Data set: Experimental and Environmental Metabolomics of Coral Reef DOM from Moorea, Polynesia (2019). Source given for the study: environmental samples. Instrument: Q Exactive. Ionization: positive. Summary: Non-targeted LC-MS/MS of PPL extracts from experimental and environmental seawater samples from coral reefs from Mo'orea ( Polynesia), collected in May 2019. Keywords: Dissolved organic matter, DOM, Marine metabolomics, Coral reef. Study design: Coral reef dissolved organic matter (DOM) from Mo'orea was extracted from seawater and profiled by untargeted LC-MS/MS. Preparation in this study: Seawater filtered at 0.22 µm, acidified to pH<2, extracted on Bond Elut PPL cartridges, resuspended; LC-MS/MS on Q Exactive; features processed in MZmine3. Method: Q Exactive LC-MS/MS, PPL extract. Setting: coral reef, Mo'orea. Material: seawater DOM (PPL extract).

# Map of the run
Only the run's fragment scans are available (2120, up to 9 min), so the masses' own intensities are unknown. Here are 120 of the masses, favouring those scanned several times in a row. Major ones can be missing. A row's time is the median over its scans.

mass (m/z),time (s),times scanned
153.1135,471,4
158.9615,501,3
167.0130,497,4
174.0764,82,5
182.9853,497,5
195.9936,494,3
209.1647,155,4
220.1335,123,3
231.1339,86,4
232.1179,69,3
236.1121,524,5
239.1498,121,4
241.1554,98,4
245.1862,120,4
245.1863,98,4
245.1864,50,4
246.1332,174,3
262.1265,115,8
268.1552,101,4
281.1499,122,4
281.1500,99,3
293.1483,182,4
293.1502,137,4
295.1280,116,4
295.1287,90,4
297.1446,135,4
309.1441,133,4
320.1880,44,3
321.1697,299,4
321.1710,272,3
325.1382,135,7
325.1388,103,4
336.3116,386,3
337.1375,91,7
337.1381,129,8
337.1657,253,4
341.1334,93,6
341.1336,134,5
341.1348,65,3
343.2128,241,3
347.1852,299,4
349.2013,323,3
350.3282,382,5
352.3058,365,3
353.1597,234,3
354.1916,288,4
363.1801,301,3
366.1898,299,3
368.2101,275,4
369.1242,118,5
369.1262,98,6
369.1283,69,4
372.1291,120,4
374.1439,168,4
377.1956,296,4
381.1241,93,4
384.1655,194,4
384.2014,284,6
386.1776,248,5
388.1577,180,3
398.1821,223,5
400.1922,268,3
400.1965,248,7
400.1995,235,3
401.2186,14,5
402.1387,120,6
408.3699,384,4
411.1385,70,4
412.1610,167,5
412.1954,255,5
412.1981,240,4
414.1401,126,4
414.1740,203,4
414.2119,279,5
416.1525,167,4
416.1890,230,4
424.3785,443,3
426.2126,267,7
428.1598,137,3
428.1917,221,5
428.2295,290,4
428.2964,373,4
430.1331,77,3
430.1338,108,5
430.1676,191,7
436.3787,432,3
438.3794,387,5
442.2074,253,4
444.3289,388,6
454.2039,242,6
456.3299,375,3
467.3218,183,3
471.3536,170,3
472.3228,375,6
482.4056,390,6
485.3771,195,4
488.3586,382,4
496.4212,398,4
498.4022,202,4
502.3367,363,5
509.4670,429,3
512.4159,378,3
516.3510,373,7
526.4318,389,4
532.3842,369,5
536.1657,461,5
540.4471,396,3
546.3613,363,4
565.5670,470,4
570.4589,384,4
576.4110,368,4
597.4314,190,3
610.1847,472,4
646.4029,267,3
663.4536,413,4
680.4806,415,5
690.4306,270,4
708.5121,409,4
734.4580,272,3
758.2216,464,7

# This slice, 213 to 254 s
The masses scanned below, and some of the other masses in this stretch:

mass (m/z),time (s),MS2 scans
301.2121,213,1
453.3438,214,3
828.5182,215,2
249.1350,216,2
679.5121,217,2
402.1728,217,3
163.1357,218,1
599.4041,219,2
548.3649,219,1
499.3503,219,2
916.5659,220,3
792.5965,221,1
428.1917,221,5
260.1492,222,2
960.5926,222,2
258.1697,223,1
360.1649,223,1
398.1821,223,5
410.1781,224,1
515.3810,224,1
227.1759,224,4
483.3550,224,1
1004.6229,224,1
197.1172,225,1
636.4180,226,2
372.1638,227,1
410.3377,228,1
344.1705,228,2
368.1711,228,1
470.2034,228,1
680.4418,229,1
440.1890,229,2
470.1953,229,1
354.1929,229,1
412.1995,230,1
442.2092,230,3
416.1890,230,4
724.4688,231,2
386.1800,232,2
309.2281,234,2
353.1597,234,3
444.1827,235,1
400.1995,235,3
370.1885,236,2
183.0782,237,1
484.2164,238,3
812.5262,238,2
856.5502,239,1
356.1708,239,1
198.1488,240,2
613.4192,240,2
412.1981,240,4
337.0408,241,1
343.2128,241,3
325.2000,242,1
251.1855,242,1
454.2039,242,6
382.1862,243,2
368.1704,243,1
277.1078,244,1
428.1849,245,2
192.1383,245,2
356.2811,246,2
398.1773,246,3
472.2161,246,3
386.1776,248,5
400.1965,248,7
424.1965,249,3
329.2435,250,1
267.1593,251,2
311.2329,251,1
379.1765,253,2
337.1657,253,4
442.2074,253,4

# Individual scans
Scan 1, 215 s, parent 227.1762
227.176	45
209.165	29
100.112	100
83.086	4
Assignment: [M+H]+ of C12H22N2O2; best candidate, uncertain: 1,8-diazacyclotetradecane-2,7-dione, O=C1CCCCC(=O)NCCCCCCN1. Confidence 0.63.
Structure candidates for C12H22N2O2 [M+H]+, most likely first: 1,8-diazacyclotetradecane-2,7-dione, O=C1CCCCC(=O)NCCCCCCN1: 0.63; something else: 0.37
Fragment ions: 227.176: C12H23N2O2+ (precursor); 209.165: C12H21N2O+; 100.112: C6H14N+; 83.086: C6H11+

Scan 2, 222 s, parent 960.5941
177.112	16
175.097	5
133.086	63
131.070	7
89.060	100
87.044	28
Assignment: Likely OCCOCCOCCOCCOCCOCCOCCOCCOCCOCCOCCOCCOCCOCCOCCOCCOCCOCCOCCOCCOCCO (C42H86O22, [M+NH4]+). Confidence 0.77. Likely class: Organooxygen compounds.
Structure candidates for C42H86O22 [M+NH4]+, most likely first: OCCOCCOCCOCCOCCOCCOCCOCCOCCOCCOCCOCCOCCOCCOCCOCCOCCOCCOCCOCCOCCO: 0.77; something else: 0.23
Fragment ions: 177.112: C8H17O4+ (*CCOCCOCCOCCO); 175.097: C8H15O4+; 133.086: C6H13O3+ (*CCOCCOCCO); 131.070: C6H11O3+; 89.060: C4H9O2+ (*CCOCCO); 87.044: C4H7O2+

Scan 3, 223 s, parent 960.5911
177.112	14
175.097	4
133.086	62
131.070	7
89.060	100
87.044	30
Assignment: Likely OCCOCCOCCOCCOCCOCCOCCOCCOCCOCCOCCOCCOCCOCCOCCOCCOCCOCCOCCOCCOCCO (C42H86O22, [M+NH4]+). Confidence 0.77. Likely class: Organooxygen compounds.
Structure candidates for C42H86O22 [M+NH4]+, most likely first: OCCOCCOCCOCCOCCOCCOCCOCCOCCOCCOCCOCCOCCOCCOCCOCCOCCOCCOCCOCCOCCO: 0.77; something else: 0.23
Fragment ions: 177.112: C8H17O4+ (*CCOCCOCCOCCO); 175.097: C8H15O4+; 133.086: C6H13O3+ (*CCOCCOCCO); 131.070: C6H11O3+; 89.060: C4H9O2+ (*CCOCCO); 87.044: C4H7O2+

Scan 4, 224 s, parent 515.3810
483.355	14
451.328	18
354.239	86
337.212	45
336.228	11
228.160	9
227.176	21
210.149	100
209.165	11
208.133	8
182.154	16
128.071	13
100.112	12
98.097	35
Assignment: Ranked ion formulas (unconfirmed): C26H51N4O6+, score 0.14. Losses from the precursor: CH4O to 483.355. Low-mass fragments fit 128.071 C6H10NO2+, 100.112 C6H14N+, 98.097 C6H12N+.

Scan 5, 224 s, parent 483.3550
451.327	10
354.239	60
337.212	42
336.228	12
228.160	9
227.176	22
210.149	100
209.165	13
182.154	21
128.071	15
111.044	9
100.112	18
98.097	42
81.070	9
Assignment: Ion C25H47N4O5+, likely [M+H]+ of C25H46N4O5; structure open. Confidence 0.88.
Fragment ions: 451.327: C24H43N4O4+; 354.239: C18H32N3O4+; 337.212: C18H29N2O4+; 336.228: C18H30N3O3+; 228.160: C12H22NO3+; 227.176: C12H23N2O2+; 210.149: C12H20NO2+; 209.165: C12H21N2O+; 182.154: C11H20NO+; 128.071: C6H10NO2+; 111.044: C6H7O2+; 100.112: C6H14N+; 98.097: C6H12N+; 81.070: C6H9+

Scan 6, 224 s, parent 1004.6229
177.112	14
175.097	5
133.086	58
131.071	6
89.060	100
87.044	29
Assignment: Likely OCCOCCOCCOCCOCCOCCOCCOCCOCCOCCOCCOCCOCCOCCOCCOCCOCCOCCOCCOCCOCCOCCO (C44H90O23, [M+NH4]+). Confidence 0.75.
Structure candidates for C44H90O23 [M+NH4]+, most likely first: OCCOCCOCCOCCOCCOCCOCCOCCOCCOCCOCCOCCOCCOCCOCCOCCOCCOCCOCCOCCOCCOCCO: 0.75; something else: 0.25
Fragment ions: 177.112: C8H17O4+ (*CCOCCOCCOCCO); 175.097: C8H15O4+; 133.086: C6H13O3+ (*CCOCCOCCO); 131.071: C6H11O3+; 89.060: C4H9O2+ (*CCOCCO); 87.044: C4H7O2+

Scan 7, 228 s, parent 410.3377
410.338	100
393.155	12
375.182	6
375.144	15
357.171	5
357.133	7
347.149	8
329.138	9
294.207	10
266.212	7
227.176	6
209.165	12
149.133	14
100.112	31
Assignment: Low-mass fragments fit 149.133 C11H17+, 100.112 C6H14N+.

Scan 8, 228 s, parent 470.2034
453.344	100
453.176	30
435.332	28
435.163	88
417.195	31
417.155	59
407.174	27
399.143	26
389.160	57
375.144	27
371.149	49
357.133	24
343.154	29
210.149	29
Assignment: Ion formula C22H32NO10+; adduct and structure open. Confidence 0.99.
Fragment ions: 453.176: C22H29O10+; 417.155: C22H25O8+; 399.143: C22H23O7+; 389.160: C21H25O7+; 375.144: C20H23O7+; 371.149: C21H23O6+; 357.133: C20H21O6+; 343.154: C20H23O5+; 210.149: C12H20NO2+

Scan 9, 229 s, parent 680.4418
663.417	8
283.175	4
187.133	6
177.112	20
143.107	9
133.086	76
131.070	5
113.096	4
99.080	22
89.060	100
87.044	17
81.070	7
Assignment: Tentatively OCCOCCOCCOCCOCCOCCOCCCCOCCOCCOCCOCCOCCOCCOCCO or a related isomer (C30H62O15, [M+NH4]+). Confidence 0.52. Likely class: Organooxygen compounds.
Fragment ions: 663.417: C30H63O15+; 283.175: C12H27O7+; 187.133: C10H19O3+; 177.112: C8H17O4+; 143.107: C8H15O2+; 133.086: C6H13O3+; 131.070: C6H11O3+; 113.096: C7H13O+; 99.080: C6H11O+; 89.060: C4H9O2+; 87.044: C4H7O2+; 81.070: C6H9+

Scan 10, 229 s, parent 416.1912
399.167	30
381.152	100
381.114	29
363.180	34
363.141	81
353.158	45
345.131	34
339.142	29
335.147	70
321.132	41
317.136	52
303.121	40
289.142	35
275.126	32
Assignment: Ion formula C19H30NO9+; adduct and structure open. A better scan would help confirm this.

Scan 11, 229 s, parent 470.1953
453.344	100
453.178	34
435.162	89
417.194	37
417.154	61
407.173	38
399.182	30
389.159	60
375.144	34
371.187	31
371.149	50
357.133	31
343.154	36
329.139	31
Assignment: No annotation.

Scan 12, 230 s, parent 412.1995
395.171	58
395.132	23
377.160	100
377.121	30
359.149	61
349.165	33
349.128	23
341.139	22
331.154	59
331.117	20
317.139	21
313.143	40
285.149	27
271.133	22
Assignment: Unknown.

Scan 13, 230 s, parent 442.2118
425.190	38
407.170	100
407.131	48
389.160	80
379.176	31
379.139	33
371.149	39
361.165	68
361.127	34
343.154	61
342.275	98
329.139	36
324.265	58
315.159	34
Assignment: Reads as metal adduct ion. Confidence 0.60.

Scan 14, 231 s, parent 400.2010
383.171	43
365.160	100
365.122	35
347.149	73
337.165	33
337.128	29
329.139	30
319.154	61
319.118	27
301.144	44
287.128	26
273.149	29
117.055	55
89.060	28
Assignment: Low-mass fragments fit 117.055 C5H9O3+, 89.060 C4H9O2+.

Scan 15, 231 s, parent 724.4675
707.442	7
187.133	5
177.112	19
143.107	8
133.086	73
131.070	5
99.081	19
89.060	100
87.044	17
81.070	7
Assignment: Tentative composition C32H70NO16+. Confidence 0.59.
Structure candidates for C32H66O16 [M+NH4]+, most likely first: OCCOCCOCCOCCOCCOCCOCCOCCCCOCCOCCOCCOCCOCCOCCOCCO (in silico): 0.11; CCOCCOCCOCCOCCOCCOCCOCCOCCOCCOCCOCCOCCOCCOCCOCCO: 0.04; something else: 0.85
Fragment ions: 707.442: C32H67O16+; 187.133: C10H19O3+; 177.112: C8H17O4+; 143.107: C8H15O2+; 133.086: C6H13O3+; 131.070: C6H11O3+; 99.081: C6H11O+; 89.060: C4H9O2+; 87.044: C4H7O2+; 81.070: C6H9+

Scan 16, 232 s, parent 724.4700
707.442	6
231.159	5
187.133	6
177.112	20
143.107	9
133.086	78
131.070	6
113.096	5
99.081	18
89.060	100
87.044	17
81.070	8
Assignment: Tentative composition C32H70NO16+. Confidence 0.59.
Structure candidates for C32H66O16 [M+NH4]+, most likely first: OCCOCCOCCOCCOCCOCCOCCOCCCCOCCOCCOCCOCCOCCOCCOCCO (in silico): 0.11; CCOCCOCCOCCOCCOCCOCCOCCOCCOCCOCCOCCOCCOCCOCCOCCO: 0.04; something else: 0.85
Fragment ions: 707.442: C32H67O16+; 231.159: C12H23O4+; 187.133: C10H19O3+; 177.112: C8H17O4+; 143.107: C8H15O2+; 133.086: C6H13O3+; 131.070: C6H11O3+; 113.096: C7H13O+; 99.081: C6H11O+; 89.060: C4H9O2+; 87.044: C4H7O2+; 81.070: C6H9+

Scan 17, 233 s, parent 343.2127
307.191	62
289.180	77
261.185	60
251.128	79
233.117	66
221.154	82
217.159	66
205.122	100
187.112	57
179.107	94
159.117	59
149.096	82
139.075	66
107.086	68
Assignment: Ion C18H31O6+, likely [M+H]+ of C18H30O6; structure open. Confidence 0.91.
Fragment ions: 307.191: C18H27O4+; 289.180: C18H25O3+; 261.185: C17H25O2+; 221.154: C14H21O2+; 217.159: C15H21O+; 187.112: C13H15O+; 179.107: C11H15O2+; 159.117: C12H15+; 149.096: C10H13O+; 139.075: C8H11O2+; 107.086: C8H11+

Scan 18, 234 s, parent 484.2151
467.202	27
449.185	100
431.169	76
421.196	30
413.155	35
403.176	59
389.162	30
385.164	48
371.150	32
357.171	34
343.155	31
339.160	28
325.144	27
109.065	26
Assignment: Ion formula C23H34NO10+; adduct and structure open. Confidence 0.95.
Fragment ions: 431.169: C23H27O8+; 421.196: C18H31NO10+•; 403.176: C22H27O7+; 385.164: C22H25O6+; 371.150: C21H23O6+; 357.171: C21H25O5+; 343.155: C20H23O5+; 339.160: C21H23O4+; 325.144: C20H21O4+; 109.065: C7H9O+

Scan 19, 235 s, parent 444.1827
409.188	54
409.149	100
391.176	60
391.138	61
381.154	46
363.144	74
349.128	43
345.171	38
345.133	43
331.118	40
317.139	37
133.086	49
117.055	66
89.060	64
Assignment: Low-mass fragments fit 133.086 C6H13O3+, 117.055 C5H9O3+, 89.060 C4H9O2+.

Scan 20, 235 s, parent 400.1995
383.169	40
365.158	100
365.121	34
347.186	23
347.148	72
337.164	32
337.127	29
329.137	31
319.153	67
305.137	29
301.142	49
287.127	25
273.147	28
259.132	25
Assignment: No annotation.

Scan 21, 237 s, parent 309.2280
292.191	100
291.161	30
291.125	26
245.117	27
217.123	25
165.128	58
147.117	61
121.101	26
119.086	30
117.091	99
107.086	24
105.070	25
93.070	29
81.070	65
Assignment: Ion C15H33O6+, likely [M+H]+ of C15H32O6; structure open. Confidence 0.98. Likely class: Organooxygen compounds.
Fragment ions: 165.128: C11H17O+; 147.117: C11H15+; 121.101: C9H13+; 119.086: C9H11+; 117.091: C6H13O2+; 107.086: C8H11+; 105.070: C8H9+; 93.070: C7H9+; 81.070: C6H9+

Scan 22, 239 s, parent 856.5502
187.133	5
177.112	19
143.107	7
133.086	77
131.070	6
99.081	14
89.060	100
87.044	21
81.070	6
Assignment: Tentative composition C38H82NO19+. Confidence 0.66. Likely class: Organooxygen compounds.
Structure candidates for C38H78O19 [M+NH4]+, most likely first: CCC(CO)(COCCOCCOCCOCCOCCOCCOCCOCCO)COCCOCCOCCOCCOCCOCCOCCOCCO (in silico): 0.08; OCCOCCOCCOCCOCCOCCOCCOCCOCCCCOCCOCCOCCOCCOCCOCCOCCOCCOCCO: 0.04; something else: 0.88
Fragment ions: 187.133: C10H19O3+; 177.112: C8H17O4+; 143.107: C8H15O2+; 133.086: C6H13O3+; 131.070: C6H11O3+; 99.081: C6H11O+; 89.060: C4H9O2+; 87.044: C4H7O2+; 81.070: C6H9+

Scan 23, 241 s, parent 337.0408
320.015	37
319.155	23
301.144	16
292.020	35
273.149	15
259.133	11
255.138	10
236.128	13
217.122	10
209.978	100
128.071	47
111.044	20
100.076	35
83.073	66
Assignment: Ranked ion formulas (unconfirmed): C8H15N2NaO9P+, score 0.51; C15H14ClN2O3S+, score 0.42. The first would be C8H15N2O9P as [M+Na]+. Under C8H15N2NaO9P+: peaks explained: 320.015 C8H12NNaO9P+, 292.020 C7H12NNaO8P+, 209.978 C2H6NNaO7P+, 128.071 C6H10NO2+, 111.044 C6H7O2+, 100.076 C5H10NO+. Losses from the precursor: NH3 to 320.015, CH3NO to 292.020.

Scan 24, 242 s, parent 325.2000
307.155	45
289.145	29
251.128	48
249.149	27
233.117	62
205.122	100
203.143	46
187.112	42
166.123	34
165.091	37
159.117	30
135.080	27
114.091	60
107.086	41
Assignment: Ion C18H29O5+, likely [M+H]+ of C18H28O5; structure open. Confidence 0.85.
Fragment ions: 251.128: C14H19O4+; 249.149: C15H21O3+; 205.122: C13H17O2+; 203.143: C14H19O+; 165.091: C10H13O2+; 159.117: C12H15+; 135.080: C9H11O+; 107.086: C8H11+

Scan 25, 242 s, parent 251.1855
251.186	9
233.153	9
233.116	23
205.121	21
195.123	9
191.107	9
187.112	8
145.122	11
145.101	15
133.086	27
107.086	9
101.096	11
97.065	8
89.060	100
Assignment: Tentatively Tetraethyleneglycol monobutyl ether, CCCCOCCOCCOCCOCCO or a related isomer (C12H26O5, [M+H]+). Confidence 0.57. Likely class: Organooxygen compounds.
Structure candidates for C12H26O5 [M+H]+, most likely first: Tetraethyleneglycol monobutyl ether, CCCCOCCOCCOCCOCCO: 0.41; something else: 0.59
Fragment ions: 251.186: C12H27O5+ (precursor); 195.123: C8H19O5+; 145.122: C8H17O2+; 133.086: C6H13O3+; 107.086: C8H11+; 101.096: C6H13O+; 97.065: C6H9O+; 89.060: C4H9O2+

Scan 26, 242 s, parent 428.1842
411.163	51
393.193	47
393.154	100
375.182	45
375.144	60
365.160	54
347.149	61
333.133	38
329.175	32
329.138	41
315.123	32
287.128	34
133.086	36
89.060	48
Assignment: Reads as metal adduct ion. Confidence 0.60.

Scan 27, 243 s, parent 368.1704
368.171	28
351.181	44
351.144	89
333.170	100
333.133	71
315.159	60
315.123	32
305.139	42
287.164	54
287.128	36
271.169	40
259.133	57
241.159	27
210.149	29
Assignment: Ion formula C18H26NO7+; adduct and structure open. Confidence 1.00.
Fragment ions: 368.171: C18H26NO7+ (precursor); 351.144: C18H23O7+; 333.133: C18H21O6+; 315.123: C18H19O5+; 305.139: C17H21O5+; 287.128: C17H19O4+; 259.133: C16H19O3+; 241.159: C17H21O+; 210.149: C12H20NO2+

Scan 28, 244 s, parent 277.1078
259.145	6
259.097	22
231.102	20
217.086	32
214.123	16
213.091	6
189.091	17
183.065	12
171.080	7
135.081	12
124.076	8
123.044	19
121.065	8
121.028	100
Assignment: Likely calcium adduct ion: CaC12H19N3O2+. Confidence 0.55.

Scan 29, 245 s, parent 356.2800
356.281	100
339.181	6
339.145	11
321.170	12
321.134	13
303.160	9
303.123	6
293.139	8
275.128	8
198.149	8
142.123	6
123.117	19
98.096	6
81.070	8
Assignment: Ion C20H38NO4+, likely [M+H]+ of C20H37NO4; structure open.

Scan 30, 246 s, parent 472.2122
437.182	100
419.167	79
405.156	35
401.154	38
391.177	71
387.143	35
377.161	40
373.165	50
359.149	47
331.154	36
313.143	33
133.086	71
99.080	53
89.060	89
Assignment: Low-mass fragments fit 133.086 C6H13O3+, 99.080 C6H11O+, 89.060 C4H9O2+.

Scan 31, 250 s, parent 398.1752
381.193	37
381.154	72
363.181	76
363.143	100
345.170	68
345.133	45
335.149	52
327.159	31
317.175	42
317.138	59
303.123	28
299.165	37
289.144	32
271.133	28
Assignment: No annotation.

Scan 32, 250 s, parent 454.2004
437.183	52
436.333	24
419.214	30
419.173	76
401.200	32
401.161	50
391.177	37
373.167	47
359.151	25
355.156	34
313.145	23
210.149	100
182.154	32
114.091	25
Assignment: Low-mass fragments fit 114.091 C6H12NO+.

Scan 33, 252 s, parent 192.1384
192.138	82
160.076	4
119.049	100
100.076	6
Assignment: Ion formula C12H18NO+; adduct and structure open. Confidence 1.00. Likely class: Benzene and substituted derivatives.
Fragment ions: 192.138: C12H18NO+ (precursor); 119.049: C8H7O+; 100.076: C5H10NO+

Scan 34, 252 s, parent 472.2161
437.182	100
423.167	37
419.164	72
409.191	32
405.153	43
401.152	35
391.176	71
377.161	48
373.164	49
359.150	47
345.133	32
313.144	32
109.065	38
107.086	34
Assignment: Ion formula C22H34NO10+; adduct and structure open. Confidence 0.99.
Fragment ions: 437.182: C22H29O9+; 423.167: C21H27O9+; 405.153: C21H25O8+; 391.176: C21H27O7+; 377.161: C20H25O7+; 373.164: C21H25O6+; 359.150: C20H23O6+; 345.133: C19H21O6+; 313.144: C19H21O4+; 109.065: C7H9O+; 107.086: C8H11+

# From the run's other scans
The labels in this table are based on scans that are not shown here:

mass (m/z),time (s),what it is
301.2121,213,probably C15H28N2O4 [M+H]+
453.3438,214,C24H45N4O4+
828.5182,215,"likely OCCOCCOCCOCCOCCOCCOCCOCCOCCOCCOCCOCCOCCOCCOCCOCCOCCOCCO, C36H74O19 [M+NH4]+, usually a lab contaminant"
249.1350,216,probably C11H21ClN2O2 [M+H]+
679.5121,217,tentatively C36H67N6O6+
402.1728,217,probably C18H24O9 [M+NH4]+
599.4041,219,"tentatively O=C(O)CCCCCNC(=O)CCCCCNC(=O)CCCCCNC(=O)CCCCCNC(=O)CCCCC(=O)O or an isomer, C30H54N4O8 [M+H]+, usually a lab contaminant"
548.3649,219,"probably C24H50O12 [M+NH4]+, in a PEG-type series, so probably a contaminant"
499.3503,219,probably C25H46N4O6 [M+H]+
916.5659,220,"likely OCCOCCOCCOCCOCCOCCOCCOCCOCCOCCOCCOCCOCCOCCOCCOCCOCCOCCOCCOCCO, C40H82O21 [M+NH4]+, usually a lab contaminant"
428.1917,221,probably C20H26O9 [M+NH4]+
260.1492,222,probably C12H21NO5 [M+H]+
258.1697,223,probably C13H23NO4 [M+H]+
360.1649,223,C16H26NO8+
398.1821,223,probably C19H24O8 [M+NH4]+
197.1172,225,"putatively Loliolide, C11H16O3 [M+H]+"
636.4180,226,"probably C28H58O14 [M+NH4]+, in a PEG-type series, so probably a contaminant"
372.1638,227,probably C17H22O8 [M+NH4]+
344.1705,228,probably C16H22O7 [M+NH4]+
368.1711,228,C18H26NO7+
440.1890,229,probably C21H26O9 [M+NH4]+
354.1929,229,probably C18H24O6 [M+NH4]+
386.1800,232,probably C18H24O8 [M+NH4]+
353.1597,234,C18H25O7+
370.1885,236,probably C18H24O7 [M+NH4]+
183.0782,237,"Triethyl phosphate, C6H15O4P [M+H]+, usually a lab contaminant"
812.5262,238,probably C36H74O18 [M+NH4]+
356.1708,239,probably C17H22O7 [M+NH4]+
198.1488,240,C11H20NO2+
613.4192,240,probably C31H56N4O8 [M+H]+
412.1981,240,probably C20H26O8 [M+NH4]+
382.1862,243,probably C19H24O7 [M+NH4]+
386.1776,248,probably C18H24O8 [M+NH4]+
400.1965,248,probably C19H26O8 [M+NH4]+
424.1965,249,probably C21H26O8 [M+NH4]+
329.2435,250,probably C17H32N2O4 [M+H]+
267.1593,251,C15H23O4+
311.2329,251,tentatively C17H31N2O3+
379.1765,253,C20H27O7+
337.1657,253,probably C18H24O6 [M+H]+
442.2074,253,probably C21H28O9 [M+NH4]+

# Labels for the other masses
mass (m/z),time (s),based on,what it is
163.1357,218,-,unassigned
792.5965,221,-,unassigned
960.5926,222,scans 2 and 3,"likely OCCOCCOCCOCCOCCOCCOCCOCCOCCOCCOCCOCCOCCOCCOCCOCCOCCOCCOCCOCCOCCO, C42H86O22 [M+NH4]+, usually a lab contaminant"
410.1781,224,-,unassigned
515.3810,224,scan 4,unassigned
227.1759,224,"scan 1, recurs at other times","tentatively 1,8-diazacyclotetradecane-2,7-dione, C12H22N2O2 [M+H]+, usually a lab contaminant (perhaps background, or a peak's tail)"
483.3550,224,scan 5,probably C25H46N4O5 [M+H]+
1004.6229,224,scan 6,"likely OCCOCCOCCOCCOCCOCCOCCOCCOCCOCCOCCOCCOCCOCCOCCOCCOCCOCCOCCOCCOCCOCCO, C44H90O23 [M+NH4]+, usually a lab contaminant"
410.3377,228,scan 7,unassigned
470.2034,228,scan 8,C22H32NO10+
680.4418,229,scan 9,"tentatively OCCOCCOCCOCCOCCOCCOCCCCOCCOCCOCCOCCOCCOCCOCCO or an isomer, C30H62O15 [M+NH4]+, usually a lab contaminant"
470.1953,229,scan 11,unassigned
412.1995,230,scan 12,unassigned
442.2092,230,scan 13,probably a metal adduct ion
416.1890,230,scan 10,probably C19H30NO9+
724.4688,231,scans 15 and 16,"tentatively C32H70NO16+, in a PEG-type series, so probably a contaminant"
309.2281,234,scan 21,probably C15H32O6 [M+H]+
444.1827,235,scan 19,unassigned
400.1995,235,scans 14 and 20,unassigned
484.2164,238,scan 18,C23H34NO10+
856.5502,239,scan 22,tentatively C38H82NO19+
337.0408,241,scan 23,unassigned
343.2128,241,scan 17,probably C18H30O6 [M+H]+
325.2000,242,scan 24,probably C18H28O5 [M+H]+
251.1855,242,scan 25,"tentatively Tetraethyleneglycol monobutyl ether or an isomer, C12H26O5 [M+H]+, usually a lab contaminant"
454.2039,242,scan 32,unassigned
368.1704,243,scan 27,C18H26NO7+
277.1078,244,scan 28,probably a calcium adduct ion
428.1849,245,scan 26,probably a metal adduct ion
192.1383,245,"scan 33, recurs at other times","C12H18NO+ (perhaps background, or a peak's tail)"
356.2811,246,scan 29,probably C20H37NO4 [M+H]+
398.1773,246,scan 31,unassigned
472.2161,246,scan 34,C22H34NO10+